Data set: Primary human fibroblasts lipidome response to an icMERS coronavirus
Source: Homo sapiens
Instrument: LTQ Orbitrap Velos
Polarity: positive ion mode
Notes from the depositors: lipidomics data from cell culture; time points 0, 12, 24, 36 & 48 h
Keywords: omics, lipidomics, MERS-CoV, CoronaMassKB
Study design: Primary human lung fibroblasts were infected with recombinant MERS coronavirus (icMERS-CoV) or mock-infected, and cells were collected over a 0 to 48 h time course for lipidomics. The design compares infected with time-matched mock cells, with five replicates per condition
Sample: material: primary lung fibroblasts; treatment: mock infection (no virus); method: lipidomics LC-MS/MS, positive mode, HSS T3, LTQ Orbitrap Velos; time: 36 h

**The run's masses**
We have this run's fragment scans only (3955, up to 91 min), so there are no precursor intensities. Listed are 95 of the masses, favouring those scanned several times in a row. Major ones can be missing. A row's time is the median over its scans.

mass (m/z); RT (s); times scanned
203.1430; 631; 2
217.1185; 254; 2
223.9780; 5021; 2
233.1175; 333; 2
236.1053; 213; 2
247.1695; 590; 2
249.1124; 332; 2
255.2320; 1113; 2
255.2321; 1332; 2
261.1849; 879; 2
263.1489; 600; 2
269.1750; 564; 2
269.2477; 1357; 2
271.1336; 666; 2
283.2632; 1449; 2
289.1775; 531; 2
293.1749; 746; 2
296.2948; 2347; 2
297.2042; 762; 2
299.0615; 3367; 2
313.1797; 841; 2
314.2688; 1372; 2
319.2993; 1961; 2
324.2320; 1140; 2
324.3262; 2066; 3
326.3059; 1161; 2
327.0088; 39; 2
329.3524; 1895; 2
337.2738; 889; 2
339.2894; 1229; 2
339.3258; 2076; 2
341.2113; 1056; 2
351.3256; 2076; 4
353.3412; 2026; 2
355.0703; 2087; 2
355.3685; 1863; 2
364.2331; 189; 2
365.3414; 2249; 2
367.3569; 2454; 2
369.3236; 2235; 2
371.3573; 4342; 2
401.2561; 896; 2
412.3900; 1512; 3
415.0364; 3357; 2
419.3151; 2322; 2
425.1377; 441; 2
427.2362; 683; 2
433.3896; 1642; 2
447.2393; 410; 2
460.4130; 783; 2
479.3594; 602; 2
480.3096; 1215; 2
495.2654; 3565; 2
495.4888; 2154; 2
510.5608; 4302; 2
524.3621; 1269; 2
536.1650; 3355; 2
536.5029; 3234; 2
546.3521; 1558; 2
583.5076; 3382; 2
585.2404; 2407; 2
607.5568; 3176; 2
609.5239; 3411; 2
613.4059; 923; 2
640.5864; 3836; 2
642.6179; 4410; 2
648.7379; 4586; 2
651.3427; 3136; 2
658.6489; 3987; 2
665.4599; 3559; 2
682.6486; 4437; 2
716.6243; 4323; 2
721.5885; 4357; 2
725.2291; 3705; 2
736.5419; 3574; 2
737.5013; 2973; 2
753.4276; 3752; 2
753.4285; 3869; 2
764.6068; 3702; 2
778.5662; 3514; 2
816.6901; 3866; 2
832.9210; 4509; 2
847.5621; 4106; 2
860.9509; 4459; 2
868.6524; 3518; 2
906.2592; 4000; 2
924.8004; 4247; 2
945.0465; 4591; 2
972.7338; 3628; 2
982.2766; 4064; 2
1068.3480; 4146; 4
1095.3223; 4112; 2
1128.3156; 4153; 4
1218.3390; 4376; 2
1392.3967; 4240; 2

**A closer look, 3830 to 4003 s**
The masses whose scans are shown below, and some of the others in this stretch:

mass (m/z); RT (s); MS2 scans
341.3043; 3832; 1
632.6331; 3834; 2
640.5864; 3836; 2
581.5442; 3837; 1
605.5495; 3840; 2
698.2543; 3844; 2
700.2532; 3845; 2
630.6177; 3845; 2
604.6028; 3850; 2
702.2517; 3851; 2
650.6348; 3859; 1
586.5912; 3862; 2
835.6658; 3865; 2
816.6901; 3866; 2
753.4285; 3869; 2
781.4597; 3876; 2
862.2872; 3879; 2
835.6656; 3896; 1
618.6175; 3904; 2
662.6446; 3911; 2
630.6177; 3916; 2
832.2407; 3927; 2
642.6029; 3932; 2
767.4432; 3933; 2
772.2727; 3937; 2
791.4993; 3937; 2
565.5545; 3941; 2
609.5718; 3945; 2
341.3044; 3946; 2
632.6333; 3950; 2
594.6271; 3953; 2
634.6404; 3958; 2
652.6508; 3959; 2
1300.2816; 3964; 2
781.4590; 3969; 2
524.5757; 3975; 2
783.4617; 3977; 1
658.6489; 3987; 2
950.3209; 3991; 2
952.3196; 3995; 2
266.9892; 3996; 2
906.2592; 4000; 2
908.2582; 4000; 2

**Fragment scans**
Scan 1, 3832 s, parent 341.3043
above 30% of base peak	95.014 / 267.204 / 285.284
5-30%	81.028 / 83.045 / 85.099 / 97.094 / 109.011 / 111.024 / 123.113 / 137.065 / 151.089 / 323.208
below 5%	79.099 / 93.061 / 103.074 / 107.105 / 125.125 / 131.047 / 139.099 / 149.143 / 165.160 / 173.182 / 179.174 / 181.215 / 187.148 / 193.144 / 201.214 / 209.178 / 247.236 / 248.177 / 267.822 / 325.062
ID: Composition C21H41O3+; not identified further. This scan alone may not settle the call.

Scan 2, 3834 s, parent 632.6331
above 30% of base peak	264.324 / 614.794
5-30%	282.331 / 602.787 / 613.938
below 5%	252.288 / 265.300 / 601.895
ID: Composition C42H82NO2+; not identified further. This scan alone may not settle the call. Much of the strong signal is not assigned to this ion.

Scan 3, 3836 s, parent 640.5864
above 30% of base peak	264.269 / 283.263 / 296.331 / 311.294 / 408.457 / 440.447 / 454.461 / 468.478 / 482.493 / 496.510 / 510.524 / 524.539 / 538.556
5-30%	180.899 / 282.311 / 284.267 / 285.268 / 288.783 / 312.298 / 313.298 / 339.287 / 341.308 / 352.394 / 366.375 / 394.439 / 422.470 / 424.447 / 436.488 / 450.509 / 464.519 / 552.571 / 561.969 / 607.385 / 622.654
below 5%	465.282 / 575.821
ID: Composition C39H78NO5+; not identified further.

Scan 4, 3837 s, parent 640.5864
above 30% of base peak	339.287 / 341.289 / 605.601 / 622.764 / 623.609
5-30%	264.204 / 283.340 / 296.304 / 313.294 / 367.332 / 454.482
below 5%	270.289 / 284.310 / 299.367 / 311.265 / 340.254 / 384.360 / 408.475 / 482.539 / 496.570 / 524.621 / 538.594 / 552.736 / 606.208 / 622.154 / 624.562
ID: Best ion formula, uncertain: C39H78NO5+. This scan alone may not settle the call. Much of the strong signal is not assigned to this ion.

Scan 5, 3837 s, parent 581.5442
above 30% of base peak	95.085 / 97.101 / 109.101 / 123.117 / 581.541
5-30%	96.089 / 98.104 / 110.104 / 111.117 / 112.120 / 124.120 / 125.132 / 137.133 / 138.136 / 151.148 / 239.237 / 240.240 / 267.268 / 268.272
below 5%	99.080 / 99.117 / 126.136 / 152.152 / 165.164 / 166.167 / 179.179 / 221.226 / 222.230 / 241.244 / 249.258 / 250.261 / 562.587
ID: By mass alone: 137.133 C10H17+, 123.117 C9H15+, 109.101 C8H13+, 97.101 C7H13+, 95.085 C7H11+.

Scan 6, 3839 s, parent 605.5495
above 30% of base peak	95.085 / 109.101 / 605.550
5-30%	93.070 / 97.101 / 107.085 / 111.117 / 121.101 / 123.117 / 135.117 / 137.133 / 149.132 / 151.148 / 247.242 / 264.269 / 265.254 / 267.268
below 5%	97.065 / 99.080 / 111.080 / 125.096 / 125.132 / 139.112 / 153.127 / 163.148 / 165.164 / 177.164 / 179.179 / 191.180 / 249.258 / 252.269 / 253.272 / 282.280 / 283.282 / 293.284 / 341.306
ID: C39H73O4+; most likely C39H74O5 as [M+H-H2O]+. No structure assigned. Likely class: Glycerolipids.

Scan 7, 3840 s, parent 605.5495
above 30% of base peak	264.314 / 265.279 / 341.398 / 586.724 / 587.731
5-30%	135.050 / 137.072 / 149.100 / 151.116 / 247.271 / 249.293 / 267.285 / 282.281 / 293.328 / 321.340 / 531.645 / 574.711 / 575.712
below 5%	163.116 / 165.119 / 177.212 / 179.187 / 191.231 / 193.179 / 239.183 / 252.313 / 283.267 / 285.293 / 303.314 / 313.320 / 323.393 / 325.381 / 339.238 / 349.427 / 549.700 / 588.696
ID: Composition C39H73O4+; not identified further. This scan alone may not settle the call.

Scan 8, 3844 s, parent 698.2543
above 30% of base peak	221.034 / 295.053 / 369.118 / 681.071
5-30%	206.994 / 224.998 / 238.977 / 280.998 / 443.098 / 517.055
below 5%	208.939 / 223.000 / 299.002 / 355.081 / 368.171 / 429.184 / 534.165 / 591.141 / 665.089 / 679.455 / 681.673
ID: Likely siloxane background ion. This scan alone may not settle the call.

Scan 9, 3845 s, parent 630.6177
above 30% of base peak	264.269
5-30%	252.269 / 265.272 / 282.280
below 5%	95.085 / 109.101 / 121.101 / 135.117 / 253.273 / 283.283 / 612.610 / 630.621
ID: ceramide; Cer 18:1;O2/24:1; C42H81NO3; [M+H-H2O]+.

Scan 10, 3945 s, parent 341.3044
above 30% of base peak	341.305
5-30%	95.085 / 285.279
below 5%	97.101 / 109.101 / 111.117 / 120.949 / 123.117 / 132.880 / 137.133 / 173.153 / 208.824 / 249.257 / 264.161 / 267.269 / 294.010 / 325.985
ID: Fragments: 285.279 C18H37O2+, 109.101 C8H13+, 97.101 C7H13+, 95.085 C7H11+. Composition C21H41O3+; not identified further. Likely class: Glycerolipids.

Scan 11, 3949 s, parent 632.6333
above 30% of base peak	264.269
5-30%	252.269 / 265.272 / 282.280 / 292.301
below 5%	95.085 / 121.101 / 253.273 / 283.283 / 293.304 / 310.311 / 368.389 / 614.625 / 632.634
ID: [M+H-H2O]+ of Cer 18:1;O2/24:0, C42H83NO3 (rule-based lipid annotation).

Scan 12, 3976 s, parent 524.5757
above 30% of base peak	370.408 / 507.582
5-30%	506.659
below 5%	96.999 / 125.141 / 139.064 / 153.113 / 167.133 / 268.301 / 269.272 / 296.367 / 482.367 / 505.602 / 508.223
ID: Likely inorganic or metal-containing ion. This scan alone may not settle the call.

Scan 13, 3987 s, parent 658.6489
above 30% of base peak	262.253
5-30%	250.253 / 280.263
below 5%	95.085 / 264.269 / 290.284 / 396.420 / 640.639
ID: Peaks explained: 280.263 C18H34NO+, 262.253 C18H32N+, 250.253 C17H32N+. Composition C44H84NO2+; not identified further. Likely class: Fatty Acyls.

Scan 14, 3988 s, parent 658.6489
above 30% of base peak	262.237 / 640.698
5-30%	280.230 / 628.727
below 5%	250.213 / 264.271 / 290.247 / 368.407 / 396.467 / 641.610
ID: Composition C44H84NO2+; not identified further. This scan alone may not settle the call. Much of the strong signal is not assigned to this ion.

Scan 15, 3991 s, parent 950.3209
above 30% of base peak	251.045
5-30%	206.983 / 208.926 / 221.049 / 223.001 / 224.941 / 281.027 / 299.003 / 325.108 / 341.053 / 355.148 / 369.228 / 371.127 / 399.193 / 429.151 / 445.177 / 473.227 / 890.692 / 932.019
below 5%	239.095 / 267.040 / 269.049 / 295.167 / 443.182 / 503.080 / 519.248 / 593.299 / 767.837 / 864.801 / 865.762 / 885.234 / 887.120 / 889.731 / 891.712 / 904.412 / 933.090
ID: Likely siloxane background ion. This scan alone may not settle the call.

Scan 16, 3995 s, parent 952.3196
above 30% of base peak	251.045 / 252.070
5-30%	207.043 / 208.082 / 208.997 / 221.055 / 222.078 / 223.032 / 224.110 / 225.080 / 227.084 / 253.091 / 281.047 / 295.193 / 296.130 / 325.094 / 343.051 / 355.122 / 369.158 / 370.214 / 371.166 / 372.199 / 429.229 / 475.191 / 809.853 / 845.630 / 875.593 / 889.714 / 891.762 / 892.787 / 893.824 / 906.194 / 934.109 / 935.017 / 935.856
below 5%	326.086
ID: Likely siloxane background ion. This scan alone may not settle the call.

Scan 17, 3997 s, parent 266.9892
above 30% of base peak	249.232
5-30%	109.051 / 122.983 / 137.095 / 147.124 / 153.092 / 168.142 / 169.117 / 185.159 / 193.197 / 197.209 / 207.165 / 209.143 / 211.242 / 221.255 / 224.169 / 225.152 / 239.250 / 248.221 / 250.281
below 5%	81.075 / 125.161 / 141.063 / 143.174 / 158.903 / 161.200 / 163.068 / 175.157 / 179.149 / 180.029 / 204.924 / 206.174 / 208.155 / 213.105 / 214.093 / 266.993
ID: Likely inorganic or metal-containing ion. This scan alone may not settle the call.

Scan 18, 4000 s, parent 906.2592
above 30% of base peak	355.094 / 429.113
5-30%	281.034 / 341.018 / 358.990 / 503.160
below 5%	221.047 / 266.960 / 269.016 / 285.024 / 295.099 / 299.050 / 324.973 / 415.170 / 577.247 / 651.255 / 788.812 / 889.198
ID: Likely siloxane background ion. This scan alone may not settle the call.

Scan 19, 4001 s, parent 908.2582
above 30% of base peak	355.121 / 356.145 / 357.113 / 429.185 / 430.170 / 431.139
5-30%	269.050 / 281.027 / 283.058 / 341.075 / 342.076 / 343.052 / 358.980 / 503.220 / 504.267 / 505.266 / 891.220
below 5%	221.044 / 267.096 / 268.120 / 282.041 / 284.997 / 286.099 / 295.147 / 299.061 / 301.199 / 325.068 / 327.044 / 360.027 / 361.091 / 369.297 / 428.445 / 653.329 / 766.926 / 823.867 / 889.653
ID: Likely siloxane background ion. This scan alone may not settle the call.

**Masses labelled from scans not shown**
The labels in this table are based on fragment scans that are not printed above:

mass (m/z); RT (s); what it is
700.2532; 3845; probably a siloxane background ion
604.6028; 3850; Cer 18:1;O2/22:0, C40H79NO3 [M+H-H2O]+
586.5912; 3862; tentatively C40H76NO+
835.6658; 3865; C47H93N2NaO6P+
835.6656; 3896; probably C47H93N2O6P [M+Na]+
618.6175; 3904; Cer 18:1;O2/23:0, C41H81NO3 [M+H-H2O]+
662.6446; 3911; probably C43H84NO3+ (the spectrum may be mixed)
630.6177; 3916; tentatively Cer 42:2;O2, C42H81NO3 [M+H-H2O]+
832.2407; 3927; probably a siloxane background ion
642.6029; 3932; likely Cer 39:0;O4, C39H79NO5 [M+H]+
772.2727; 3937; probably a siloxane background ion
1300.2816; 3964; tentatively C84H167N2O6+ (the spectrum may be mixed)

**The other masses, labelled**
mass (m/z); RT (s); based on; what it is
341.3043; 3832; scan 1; probably C21H41O3+
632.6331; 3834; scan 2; probably C42H82NO2+ (the spectrum may be mixed)
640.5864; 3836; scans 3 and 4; C39H78NO5+
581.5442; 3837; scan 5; not assigned
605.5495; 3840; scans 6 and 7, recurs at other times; probably C39H74O5 [M+H-H2O]+ (perhaps background, or a peak's tail)
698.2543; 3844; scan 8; probably a siloxane background ion
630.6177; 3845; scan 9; Cer 18:1;O2/24:1, C42H81NO3 [M+H-H2O]+
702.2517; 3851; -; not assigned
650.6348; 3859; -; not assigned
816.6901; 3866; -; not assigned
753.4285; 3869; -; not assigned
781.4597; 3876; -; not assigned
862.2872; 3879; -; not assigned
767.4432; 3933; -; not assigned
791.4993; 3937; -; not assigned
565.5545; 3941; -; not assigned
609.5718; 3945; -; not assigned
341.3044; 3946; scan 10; C21H41O3+
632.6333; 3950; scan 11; Cer 18:1;O2/24:0, C42H83NO3 [M+H-H2O]+
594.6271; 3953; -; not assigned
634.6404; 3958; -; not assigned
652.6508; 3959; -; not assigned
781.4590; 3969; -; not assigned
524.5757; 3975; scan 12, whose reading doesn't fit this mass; not assigned
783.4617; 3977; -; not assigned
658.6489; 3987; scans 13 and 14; C44H84NO2+
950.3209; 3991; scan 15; probably a siloxane background ion
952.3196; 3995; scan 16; probably a siloxane background ion
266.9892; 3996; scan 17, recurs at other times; probably an inorganic or metal-containing ion (perhaps background, or a peak's tail)
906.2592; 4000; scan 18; probably a siloxane background ion
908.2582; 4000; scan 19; probably a siloxane background ion